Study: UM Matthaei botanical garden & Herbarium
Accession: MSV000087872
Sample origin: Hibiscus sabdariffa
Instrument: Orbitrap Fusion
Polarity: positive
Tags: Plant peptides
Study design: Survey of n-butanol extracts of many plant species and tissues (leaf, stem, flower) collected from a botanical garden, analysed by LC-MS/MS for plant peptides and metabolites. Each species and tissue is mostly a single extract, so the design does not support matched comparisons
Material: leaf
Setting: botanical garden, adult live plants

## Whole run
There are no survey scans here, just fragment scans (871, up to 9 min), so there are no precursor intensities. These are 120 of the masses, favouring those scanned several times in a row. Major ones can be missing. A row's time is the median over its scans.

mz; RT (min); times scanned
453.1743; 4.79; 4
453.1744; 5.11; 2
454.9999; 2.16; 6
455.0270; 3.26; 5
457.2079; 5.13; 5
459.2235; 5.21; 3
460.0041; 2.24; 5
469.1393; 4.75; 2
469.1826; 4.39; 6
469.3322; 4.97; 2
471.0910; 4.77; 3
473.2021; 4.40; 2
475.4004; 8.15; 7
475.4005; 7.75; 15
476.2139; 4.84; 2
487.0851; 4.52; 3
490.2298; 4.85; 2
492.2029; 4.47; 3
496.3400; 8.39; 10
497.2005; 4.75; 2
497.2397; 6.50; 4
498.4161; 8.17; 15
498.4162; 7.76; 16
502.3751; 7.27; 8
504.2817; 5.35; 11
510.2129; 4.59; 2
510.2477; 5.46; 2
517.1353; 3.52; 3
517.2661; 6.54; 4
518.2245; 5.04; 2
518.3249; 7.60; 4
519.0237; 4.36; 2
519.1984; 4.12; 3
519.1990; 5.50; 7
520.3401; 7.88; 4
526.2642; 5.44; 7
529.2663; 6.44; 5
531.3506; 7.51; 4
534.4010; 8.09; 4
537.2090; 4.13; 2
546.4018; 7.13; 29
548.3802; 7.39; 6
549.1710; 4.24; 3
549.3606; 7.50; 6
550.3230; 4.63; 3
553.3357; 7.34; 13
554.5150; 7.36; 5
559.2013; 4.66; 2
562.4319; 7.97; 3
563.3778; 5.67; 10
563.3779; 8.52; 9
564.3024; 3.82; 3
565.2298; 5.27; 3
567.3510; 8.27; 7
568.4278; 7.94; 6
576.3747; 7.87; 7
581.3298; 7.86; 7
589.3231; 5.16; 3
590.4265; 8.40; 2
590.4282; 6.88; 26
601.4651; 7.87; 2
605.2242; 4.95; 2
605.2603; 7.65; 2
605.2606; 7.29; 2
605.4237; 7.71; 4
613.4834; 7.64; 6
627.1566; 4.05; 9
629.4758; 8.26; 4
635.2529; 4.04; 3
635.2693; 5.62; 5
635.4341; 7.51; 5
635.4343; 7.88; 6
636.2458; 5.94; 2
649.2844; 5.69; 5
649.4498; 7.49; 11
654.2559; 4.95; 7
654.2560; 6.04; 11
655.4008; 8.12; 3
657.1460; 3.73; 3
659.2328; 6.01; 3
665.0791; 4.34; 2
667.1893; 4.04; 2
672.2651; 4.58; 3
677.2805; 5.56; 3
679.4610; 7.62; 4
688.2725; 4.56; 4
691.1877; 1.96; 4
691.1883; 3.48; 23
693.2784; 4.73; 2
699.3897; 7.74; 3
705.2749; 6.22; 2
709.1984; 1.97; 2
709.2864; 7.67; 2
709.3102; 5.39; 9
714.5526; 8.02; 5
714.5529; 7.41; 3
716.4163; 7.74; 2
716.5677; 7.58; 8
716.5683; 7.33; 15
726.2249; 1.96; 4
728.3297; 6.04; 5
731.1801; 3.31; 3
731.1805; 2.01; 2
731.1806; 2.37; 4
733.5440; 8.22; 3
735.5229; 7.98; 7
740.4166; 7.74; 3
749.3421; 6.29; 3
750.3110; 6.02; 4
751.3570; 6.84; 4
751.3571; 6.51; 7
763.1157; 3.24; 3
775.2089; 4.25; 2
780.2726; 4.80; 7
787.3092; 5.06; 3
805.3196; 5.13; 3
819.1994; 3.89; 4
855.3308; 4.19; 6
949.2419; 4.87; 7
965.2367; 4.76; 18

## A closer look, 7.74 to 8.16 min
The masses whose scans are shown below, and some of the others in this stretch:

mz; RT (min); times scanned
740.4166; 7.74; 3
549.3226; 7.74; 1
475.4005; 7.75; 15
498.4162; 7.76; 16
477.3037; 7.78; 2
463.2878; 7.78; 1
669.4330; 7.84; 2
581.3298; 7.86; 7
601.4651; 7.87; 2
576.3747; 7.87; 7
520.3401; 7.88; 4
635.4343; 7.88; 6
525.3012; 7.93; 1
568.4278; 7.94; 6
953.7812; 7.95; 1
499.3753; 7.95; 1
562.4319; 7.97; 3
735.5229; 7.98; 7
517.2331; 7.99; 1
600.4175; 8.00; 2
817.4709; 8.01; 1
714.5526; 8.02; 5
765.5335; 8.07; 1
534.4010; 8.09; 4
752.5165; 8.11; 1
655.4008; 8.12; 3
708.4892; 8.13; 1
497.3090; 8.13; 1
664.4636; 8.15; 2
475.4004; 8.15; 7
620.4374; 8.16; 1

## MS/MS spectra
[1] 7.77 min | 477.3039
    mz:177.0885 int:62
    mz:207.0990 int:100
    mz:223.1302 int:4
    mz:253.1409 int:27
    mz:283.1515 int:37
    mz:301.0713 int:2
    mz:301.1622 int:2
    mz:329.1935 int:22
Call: Formula: undetermined. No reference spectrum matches.

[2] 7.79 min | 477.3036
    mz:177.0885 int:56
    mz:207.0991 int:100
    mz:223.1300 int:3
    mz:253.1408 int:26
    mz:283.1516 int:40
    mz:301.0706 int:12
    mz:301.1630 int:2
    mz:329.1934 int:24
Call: Formula: undetermined. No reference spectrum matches.

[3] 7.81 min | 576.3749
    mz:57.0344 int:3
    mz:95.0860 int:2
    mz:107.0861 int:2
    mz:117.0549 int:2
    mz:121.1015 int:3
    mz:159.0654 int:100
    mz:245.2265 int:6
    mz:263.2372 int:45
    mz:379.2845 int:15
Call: Tentatively 2,3-diacetyloxypropyl 9,10-diacetyloxyoctadecanoate, CCCCCCCCC(OC(C)=O)C(CCCCCCCC(=O)OCC(COC(C)=O)OC(C)=O)OC(C)=O or a related isomer (C29H50O10, [M+NH4]+).
Possible structures for C29H50O10 [M+NH4]+ (probability):
  2,3-diacetyloxypropyl 9,10-diacetyloxyoctadecanoate, CCCCCCCCC(OC(C)=O)C(CCCCCCCC(=O)OCC(COC(C)=O)OC(C)=O)OC(C)=O: 11%
  1,3-diacetyloxypropan-2-yl 9,10-diacetyloxyoctadecanoate, CCCCCCCCC(OC(C)=O)C(CCCCCCCC(=O)OC(COC(C)=O)COC(C)=O)OC(C)=O: 3%
  not listed: 86%
Peak formulas, by exact mass:
  159.0654 = C7H11O4+
  245.2265 = C18H29+
  263.2372 = C18H31O+
  379.2845 = C23H39O4+

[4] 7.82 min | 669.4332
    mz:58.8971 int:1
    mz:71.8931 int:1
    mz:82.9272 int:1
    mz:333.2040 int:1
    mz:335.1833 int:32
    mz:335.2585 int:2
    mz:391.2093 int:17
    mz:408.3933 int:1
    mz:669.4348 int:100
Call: Tentative composition C38H62NaO8+.
Peak formulas, by exact mass:
  335.1833 = C17H28NaO5+
  335.2585 = C21H35O3+
  391.2093 = C20H32NaO6+
  669.4348 = precursor

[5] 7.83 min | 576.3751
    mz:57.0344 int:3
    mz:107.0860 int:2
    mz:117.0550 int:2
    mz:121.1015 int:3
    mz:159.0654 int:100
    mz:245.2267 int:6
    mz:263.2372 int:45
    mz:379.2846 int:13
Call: Tentatively 2,3-diacetyloxypropyl 9,10-diacetyloxyoctadecanoate, CCCCCCCCC(OC(C)=O)C(CCCCCCCC(=O)OCC(COC(C)=O)OC(C)=O)OC(C)=O or a related isomer (C29H50O10, [M+NH4]+).
Possible structures for C29H50O10 [M+NH4]+ (probability):
  2,3-diacetyloxypropyl 9,10-diacetyloxyoctadecanoate, CCCCCCCCC(OC(C)=O)C(CCCCCCCC(=O)OCC(COC(C)=O)OC(C)=O)OC(C)=O: 11%
  1,3-diacetyloxypropan-2-yl 9,10-diacetyloxyoctadecanoate, CCCCCCCCC(OC(C)=O)C(CCCCCCCC(=O)OC(COC(C)=O)COC(C)=O)OC(C)=O: 3%
  not listed: 86%
Peak formulas, by exact mass:
  159.0654 = C7H11O4+
  245.2267 = C18H29+
  263.2372 = C18H31O+
  379.2846 = C23H39O4+

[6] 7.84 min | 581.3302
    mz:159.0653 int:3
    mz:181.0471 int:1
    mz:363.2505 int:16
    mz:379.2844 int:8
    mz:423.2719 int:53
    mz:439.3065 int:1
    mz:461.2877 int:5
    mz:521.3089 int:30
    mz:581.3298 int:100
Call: Comes out with scan 3, and the two masses fit one molecule, C29H50O10, as [M+NH4]+ there and [M+Na]+ here. The ion is then C29H50NaO10+.
Peak formulas, by exact mass:
  159.0653 = C7H11O4+
  363.2505 = C20H36NaO4+
  379.2844 = C23H39O4+
  423.2719 = C22H40NaO6+
  461.2877 = C25H42NaO6+
  521.3089 = C27H46NaO8+ (C2H4O2 lost)
  581.3298 = precursor

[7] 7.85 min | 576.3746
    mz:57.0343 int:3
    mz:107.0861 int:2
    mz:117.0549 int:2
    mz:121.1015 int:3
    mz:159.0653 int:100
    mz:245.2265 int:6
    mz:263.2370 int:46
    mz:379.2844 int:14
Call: Tentatively 2,3-diacetyloxypropyl 9,10-diacetyloxyoctadecanoate, CCCCCCCCC(OC(C)=O)C(CCCCCCCC(=O)OCC(COC(C)=O)OC(C)=O)OC(C)=O or a related isomer (C29H50O10, [M+NH4]+).
Possible structures for C29H50O10 [M+NH4]+ (probability):
  2,3-diacetyloxypropyl 9,10-diacetyloxyoctadecanoate, CCCCCCCCC(OC(C)=O)C(CCCCCCCC(=O)OCC(COC(C)=O)OC(C)=O)OC(C)=O: 11%
  1,3-diacetyloxypropan-2-yl 9,10-diacetyloxyoctadecanoate, CCCCCCCCC(OC(C)=O)C(CCCCCCCC(=O)OC(COC(C)=O)COC(C)=O)OC(C)=O: 3%
  not listed: 86%
Peak formulas, by exact mass:
  159.0653 = C7H11O4+
  245.2265 = C18H29+
  263.2370 = C18H31O+
  379.2844 = C23H39O4+

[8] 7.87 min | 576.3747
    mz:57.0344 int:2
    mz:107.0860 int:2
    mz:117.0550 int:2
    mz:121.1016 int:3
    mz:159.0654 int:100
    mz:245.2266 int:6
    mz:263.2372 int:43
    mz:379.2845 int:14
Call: Tentatively 2,3-diacetyloxypropyl 9,10-diacetyloxyoctadecanoate, CCCCCCCCC(OC(C)=O)C(CCCCCCCC(=O)OCC(COC(C)=O)OC(C)=O)OC(C)=O or a related isomer (C29H50O10, [M+NH4]+).
Possible structures for C29H50O10 [M+NH4]+ (probability):
  2,3-diacetyloxypropyl 9,10-diacetyloxyoctadecanoate, CCCCCCCCC(OC(C)=O)C(CCCCCCCC(=O)OCC(COC(C)=O)OC(C)=O)OC(C)=O: 11%
  1,3-diacetyloxypropan-2-yl 9,10-diacetyloxyoctadecanoate, CCCCCCCCC(OC(C)=O)C(CCCCCCCC(=O)OC(COC(C)=O)COC(C)=O)OC(C)=O: 3%
  not listed: 86%
Peak formulas, by exact mass:
  159.0654 = C7H11O4+
  245.2266 = C18H29+
  263.2372 = C18H31O+
  379.2845 = C23H39O4+

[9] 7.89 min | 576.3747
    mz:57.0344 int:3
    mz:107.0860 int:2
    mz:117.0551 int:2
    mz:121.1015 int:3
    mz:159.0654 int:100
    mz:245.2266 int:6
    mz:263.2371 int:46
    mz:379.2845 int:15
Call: Tentatively 2,3-diacetyloxypropyl 9,10-diacetyloxyoctadecanoate, CCCCCCCCC(OC(C)=O)C(CCCCCCCC(=O)OCC(COC(C)=O)OC(C)=O)OC(C)=O or a related isomer (C29H50O10, [M+NH4]+).
Possible structures for C29H50O10 [M+NH4]+ (probability):
  2,3-diacetyloxypropyl 9,10-diacetyloxyoctadecanoate, CCCCCCCCC(OC(C)=O)C(CCCCCCCC(=O)OCC(COC(C)=O)OC(C)=O)OC(C)=O: 11%
  1,3-diacetyloxypropan-2-yl 9,10-diacetyloxyoctadecanoate, CCCCCCCCC(OC(C)=O)C(CCCCCCCC(=O)OC(COC(C)=O)COC(C)=O)OC(C)=O: 3%
  not listed: 86%
Peak formulas, by exact mass:
  159.0654 = C7H11O4+
  245.2266 = C18H29+
  263.2371 = C18H31O+
  379.2845 = C23H39O4+

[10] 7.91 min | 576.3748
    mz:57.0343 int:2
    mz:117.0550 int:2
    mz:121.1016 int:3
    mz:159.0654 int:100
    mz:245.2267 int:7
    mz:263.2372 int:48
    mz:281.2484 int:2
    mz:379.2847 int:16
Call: Tentatively 2,3-diacetyloxypropyl 9,10-diacetyloxyoctadecanoate, CCCCCCCCC(OC(C)=O)C(CCCCCCCC(=O)OCC(COC(C)=O)OC(C)=O)OC(C)=O or a related isomer (C29H50O10, [M+NH4]+).
Possible structures for C29H50O10 [M+NH4]+ (probability):
  2,3-diacetyloxypropyl 9,10-diacetyloxyoctadecanoate, CCCCCCCCC(OC(C)=O)C(CCCCCCCC(=O)OCC(COC(C)=O)OC(C)=O)OC(C)=O: 11%
  1,3-diacetyloxypropan-2-yl 9,10-diacetyloxyoctadecanoate, CCCCCCCCC(OC(C)=O)C(CCCCCCCC(=O)OC(COC(C)=O)COC(C)=O)OC(C)=O: 3%
  not listed: 86%
Peak formulas, by exact mass:
  159.0654 = C7H11O4+
  245.2267 = C18H29+
  263.2372 = C18H31O+
  379.2847 = C23H39O4+

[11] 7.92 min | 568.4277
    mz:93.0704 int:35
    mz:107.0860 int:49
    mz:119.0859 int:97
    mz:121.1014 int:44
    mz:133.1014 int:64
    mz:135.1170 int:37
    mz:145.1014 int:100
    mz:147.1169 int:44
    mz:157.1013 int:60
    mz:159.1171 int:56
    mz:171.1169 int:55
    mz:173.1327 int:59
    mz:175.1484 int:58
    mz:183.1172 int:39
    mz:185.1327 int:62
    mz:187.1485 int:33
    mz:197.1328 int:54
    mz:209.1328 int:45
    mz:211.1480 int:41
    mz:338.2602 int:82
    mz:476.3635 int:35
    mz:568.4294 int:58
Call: Low-mass fragments fit 173.1327 C13H17+, 171.1169 C13H15+, 159.1171 C12H15+, 157.1013 C12H13+, 147.1169 C11H15+, 145.1014 C11H13+, 135.1170 C10H15+, 133.1014 C10H13+, 121.1014 C9H13+, 119.0859 C9H11+, 107.0860 C8H11+, 93.0704 C7H9+. Tentative formulas, best first: C36H59NO2P+, score 0.14. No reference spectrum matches.

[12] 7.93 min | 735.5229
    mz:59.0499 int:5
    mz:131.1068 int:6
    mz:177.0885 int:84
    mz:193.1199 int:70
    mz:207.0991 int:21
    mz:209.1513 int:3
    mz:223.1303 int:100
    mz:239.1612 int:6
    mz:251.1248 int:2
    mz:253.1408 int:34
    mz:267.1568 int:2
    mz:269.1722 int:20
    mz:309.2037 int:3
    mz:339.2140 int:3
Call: Low-mass fragments fit 131.1068 C7H15O2+. Tentative formulas, best first: C37H76NaO12+, score 0.21. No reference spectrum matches.

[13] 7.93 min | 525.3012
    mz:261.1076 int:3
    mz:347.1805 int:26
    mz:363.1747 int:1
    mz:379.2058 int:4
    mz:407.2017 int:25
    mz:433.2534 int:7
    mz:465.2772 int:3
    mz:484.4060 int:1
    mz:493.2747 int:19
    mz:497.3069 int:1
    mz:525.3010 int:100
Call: Losses from the precursor: CH4O to 493.2747. Tentative formulas, best first: C35H41O4+, score 0.45. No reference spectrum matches.

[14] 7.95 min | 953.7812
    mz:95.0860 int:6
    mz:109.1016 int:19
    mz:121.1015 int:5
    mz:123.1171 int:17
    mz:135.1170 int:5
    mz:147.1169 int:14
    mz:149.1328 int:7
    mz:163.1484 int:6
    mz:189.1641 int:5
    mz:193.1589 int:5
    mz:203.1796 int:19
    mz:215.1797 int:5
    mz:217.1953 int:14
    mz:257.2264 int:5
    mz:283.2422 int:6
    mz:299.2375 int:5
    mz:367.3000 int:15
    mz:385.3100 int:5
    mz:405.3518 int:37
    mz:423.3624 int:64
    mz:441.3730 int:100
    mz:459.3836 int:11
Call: Ion formula C60H105O8+; adduct and structure open.
Possible structures for C30H52O4 [2M+H]+ (probability):
  Protopanaxatriol, CC(C)=CCCC(C)(O)C1CCC2(C)C1C(O)CC1C3(C)CCC(O)C(C)(C)C3C(O)CC12C: 18%
  CC(C)=CCCC(C)(O)C1CCC2(C)C1CC(O)C1C3(C)C(O)CC(O)C(C)(C)C3CCC12C: 3%
  not listed: 79%
Peak formulas, by exact mass:
  95.0860 = C7H11+
  109.1016 = C8H13+
  121.1015 = C9H13+
  123.1171 = C9H15+
  135.1170 = C10H15+
  147.1169 = C11H15+
  149.1328 = C11H17+
  163.1484 = C12H19+
  189.1641 = C14H21+
  193.1589 = C13H21O+
  203.1796 = C15H23+
  215.1797 = C16H23+
  217.1953 = C16H25+
  257.2264 = C19H29+
  283.2422 = C21H31+
  299.2375 = C21H31O+
  367.3000 = C26H39O+
  385.3100 = C26H41O2+
  405.3518 = C30H45+
  423.3624 = C30H47O+
  441.3730 = C30H49O2+
  459.3836 = C30H51O3+

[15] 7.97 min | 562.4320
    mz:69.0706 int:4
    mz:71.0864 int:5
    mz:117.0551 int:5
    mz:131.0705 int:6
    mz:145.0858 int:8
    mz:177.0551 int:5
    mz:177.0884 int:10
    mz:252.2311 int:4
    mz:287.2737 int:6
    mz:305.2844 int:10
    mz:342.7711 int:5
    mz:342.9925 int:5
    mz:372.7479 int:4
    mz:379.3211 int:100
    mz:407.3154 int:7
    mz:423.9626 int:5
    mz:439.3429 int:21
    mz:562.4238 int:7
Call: Low-mass fragments fit 131.0705 C6H11O3+, 117.0551 C5H9O3+. Formula: undetermined. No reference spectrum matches.

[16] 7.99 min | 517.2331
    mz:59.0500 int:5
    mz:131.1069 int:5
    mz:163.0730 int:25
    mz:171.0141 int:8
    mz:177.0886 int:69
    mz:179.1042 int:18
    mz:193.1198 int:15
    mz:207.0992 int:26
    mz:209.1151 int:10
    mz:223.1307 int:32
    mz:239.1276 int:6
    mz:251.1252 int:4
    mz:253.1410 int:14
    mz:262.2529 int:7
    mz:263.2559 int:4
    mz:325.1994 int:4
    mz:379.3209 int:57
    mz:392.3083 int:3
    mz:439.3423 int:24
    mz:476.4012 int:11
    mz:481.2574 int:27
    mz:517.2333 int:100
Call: Tentative composition C27H39ClNaO6+. Another ion of the same compound would help confirm this.
Peak formulas, by exact mass:
  59.0500 = C3H7O+
  131.1069 = C7H15O2+
  163.0730 = C8H12NaO2+
  177.0886 = C9H14NaO2+
  179.1042 = C9H16NaO2+
  193.1198 = C10H18NaO2+
  207.0992 = C10H16NaO3+
  209.1151 = C10H18NaO3+
  223.1307 = C11H20NaO3+
  239.1276 = C13H19O4+
  251.1252 = C12H20NaO4+
  253.1410 = C12H22NaO4+
  325.1994 = C16H30NaO5+
  481.2574 = C27H38NaO6+ (HCl lost)
  517.2333 = precursor

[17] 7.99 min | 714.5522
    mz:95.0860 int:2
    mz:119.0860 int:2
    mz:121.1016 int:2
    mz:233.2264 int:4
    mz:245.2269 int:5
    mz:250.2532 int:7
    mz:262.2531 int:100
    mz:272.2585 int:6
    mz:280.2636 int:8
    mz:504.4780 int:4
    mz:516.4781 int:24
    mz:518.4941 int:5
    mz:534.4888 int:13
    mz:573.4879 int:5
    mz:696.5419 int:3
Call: A weak lead: HexCer 34:2;O3, C40H75NO9, [M+H]+.
Peak formulas, by exact mass:
  233.2264 = C17H29+
  245.2269 = C18H29+
  250.2532 = C17H32N+
  262.2531 = C18H32N+
  272.2585 = C16H34NO2+
  280.2636 = C18H34NO+
  516.4781 = C34H62NO2+
  518.4941 = C34H64NO2+
  534.4888 = C34H64NO3+
  573.4879 = C37H65O4+

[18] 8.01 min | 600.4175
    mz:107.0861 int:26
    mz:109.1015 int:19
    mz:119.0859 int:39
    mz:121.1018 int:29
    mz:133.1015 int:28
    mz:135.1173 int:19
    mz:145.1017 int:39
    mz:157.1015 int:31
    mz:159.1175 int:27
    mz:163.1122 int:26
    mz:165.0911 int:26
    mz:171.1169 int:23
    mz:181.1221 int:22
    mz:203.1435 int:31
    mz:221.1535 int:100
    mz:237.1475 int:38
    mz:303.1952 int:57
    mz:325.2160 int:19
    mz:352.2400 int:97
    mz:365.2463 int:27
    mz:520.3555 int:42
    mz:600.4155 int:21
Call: Low-mass fragments fit 171.1169 C13H15+, 163.1122 C11H15O+, 159.1175 C12H15+, 157.1015 C12H13+, 145.1017 C11H13+, 135.1173 C10H15+, 133.1015 C10H13+, 121.1018 C9H13+, 119.0859 C9H11+, 109.1015 C8H13+, 107.0861 C8H11+. Formula: undetermined. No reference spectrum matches.

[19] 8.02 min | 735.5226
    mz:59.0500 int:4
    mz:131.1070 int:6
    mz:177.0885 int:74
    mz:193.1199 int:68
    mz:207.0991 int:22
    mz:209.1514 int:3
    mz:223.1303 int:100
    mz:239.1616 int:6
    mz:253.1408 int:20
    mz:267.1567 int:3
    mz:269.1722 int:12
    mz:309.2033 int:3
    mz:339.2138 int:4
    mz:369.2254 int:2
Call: Low-mass fragments fit 131.1070 C7H15O2+. Tentative formulas, best first: C37H76NaO12+, score 0.25. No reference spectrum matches.

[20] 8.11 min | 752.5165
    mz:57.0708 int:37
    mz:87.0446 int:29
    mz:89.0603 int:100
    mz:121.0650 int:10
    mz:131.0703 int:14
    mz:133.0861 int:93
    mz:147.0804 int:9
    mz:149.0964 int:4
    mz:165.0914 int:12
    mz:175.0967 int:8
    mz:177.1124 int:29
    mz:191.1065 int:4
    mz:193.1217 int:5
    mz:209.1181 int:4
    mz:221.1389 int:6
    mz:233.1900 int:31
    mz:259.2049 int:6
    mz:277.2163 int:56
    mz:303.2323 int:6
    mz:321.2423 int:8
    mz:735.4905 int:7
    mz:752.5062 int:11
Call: Likely CC(C)(C)CC(C)(C)c1ccc(OCCOCCOCCOCCOCCOCCOCCOCCOCCOCCOCCOCCO)cc1 (C38H70O13, [M+NH4]+).
Possible structures for C38H70O13 [M+NH4]+ (probability):
  CC(C)(C)CC(C)(C)c1ccc(OCCOCCOCCOCCOCCOCCOCCOCCOCCOCCOCCOCCO)cc1: 73%
  CCCCCCCCc1ccc(OCCOCCOCCOCCOCCOCCOCCOCCOCCOCCOCCOCCO)cc1: 4%
  not listed: 23%
Peak formulas, by exact mass:
  57.0708 = C4H9+ from *C(C)(C)C
  87.0446 = C4H7O2+
  89.0603 = C4H9O2+ from *CCOCCO
  121.0650 = C8H9O+
  131.0703 = C6H11O3+
  133.0861 = C6H13O3+ from *CCOCCOCCO
  147.0804 = C10H11O+
  149.0964 = C10H13O+
  165.0914 = C10H13O2+
  175.0967 = C8H15O4+
  177.1124 = C8H17O4+ from *CCOCCOCCOCCO
  191.1065 = C12H15O2+
  193.1217 = C12H17O2+
  209.1181 = C12H17O3+
  221.1389 = C10H21O5+ from *CCOCCOCCOCCOCCO
  233.1900 = C16H25O+ from *CCOc1ccc(C(C)(C)CC(C)(C)C)cc1
  259.2049 = C18H27O+
  277.2163 = C18H29O2+ from *CCOCCOc1ccc(C(C)(C)CC(C)(C)C)cc1
  303.2323 = C20H31O2+
  321.2423 = C20H33O3+ from *CCOCCOCCOc1ccc(C(C)(C)CC(C)(C)C)cc1
  735.4905 = C38H71O13+ (NH3 lost)

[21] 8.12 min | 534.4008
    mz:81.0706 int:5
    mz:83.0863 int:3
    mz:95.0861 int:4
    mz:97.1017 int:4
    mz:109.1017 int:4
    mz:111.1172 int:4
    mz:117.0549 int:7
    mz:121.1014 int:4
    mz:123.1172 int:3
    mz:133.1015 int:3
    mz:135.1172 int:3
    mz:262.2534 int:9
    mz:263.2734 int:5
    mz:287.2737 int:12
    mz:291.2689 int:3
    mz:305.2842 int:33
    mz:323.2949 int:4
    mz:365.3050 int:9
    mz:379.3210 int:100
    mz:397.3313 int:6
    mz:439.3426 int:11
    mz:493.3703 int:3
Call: Ion C28H56NO8+, likely [M+NH4]+ of C28H52O8; structure open. Much of the strong signal is not assigned to this ion.

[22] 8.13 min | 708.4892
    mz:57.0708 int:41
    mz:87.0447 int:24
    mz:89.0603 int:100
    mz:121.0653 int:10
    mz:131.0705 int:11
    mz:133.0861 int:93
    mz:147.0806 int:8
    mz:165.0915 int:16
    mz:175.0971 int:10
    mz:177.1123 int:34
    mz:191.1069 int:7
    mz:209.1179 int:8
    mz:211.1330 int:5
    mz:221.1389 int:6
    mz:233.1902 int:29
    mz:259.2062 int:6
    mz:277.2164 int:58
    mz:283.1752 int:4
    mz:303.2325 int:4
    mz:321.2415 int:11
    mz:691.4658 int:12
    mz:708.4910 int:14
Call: Tentatively Octoxynol-11, CC(C)(C)CC(C)(C)c1ccc(OCCOCCOCCOCCOCCOCCOCCOCCOCCOCCOCCO)cc1 (C36H66O12, [M+NH4]+).
Possible structures for C36H66O12 [M+NH4]+ (probability):
  Octoxynol-11, CC(C)(C)CC(C)(C)c1ccc(OCCOCCOCCOCCOCCOCCOCCOCCOCCOCCOCCO)cc1: 57%
  CCCCCCCCc1ccc(OCCOCCOCCOCCOCCOCCOCCOCCOCCOCCOCCO)cc1: 8%
  not listed: 35%
Peak formulas, by exact mass:
  57.0708 = C4H9+
  87.0447 = C4H7O2+
  89.0603 = C4H9O2+
  121.0653 = C8H9O+
  131.0705 = C6H11O3+
  133.0861 = C6H13O3+
  147.0806 = C10H11O+
  165.0915 = C10H13O2+
  175.0971 = C8H15O4+
  177.1123 = C8H17O4+
  191.1069 = C12H15O2+
  209.1179 = C12H17O3+
  211.1330 = C12H19O3+
  221.1389 = C10H21O5+
  233.1902 = C16H25O+
  259.2062 = C18H27O+
  277.2164 = C18H29O2+
  321.2415 = C20H33O3+
  691.4658 = C36H67O12+ (NH3 lost)
  708.4910 = precursor

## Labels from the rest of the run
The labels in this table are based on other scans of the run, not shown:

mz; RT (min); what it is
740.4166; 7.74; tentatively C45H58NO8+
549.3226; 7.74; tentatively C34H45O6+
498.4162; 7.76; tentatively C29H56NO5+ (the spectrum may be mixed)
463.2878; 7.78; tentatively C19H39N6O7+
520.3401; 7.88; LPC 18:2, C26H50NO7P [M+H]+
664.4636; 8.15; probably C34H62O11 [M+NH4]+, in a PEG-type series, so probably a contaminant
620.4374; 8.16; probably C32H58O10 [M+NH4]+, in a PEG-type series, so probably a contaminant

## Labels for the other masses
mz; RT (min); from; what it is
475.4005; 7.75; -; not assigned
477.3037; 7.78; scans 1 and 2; not assigned
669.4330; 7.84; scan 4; tentatively C38H62NaO8+
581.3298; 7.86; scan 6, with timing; probably [M+Na]+ of the molecule that gives 576.3747 (C29H50O10)
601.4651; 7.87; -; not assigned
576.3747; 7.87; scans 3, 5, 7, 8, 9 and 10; tentatively 2,3-diacetyloxypropyl 9,10-diacetyloxyoctadecanoate or an isomer, C29H50O10 [M+NH4]+
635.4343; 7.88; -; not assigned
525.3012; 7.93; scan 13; not assigned
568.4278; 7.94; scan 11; not assigned
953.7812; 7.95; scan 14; C60H105O8+
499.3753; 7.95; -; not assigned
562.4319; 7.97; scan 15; not assigned
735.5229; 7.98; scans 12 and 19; not assigned
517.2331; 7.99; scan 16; tentatively C27H39ClNaO6+
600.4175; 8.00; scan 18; not assigned
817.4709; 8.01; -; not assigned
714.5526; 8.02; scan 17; tentatively HexCer 34:2;O3, C40H75NO9 [M+H]+
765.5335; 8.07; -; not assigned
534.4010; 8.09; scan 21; probably C28H52O8 [M+NH4]+ (the spectrum may be mixed)
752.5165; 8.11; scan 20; likely CC(C)(C)CC(C)(C)c1ccc(OCCOCCOCCOCCOCCOCCOCCOCCOCCOCCOCCOCCO)cc1, C38H70O13 [M+NH4]+, usually a lab contaminant
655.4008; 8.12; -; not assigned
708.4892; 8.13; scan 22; tentatively Octoxynol-11, C36H66O12 [M+NH4]+, usually a lab contaminant
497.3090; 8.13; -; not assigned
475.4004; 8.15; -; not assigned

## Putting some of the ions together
- At 7.87 min, 2 masses probably come from one molecule, tentatively 2,3-diacetyloxypropyl 9,10-diacetyloxyoctadecanoate or an isomer (C29H50O10): 576.3747 [M+NH4]+ and 581.3298 [M+Na]+.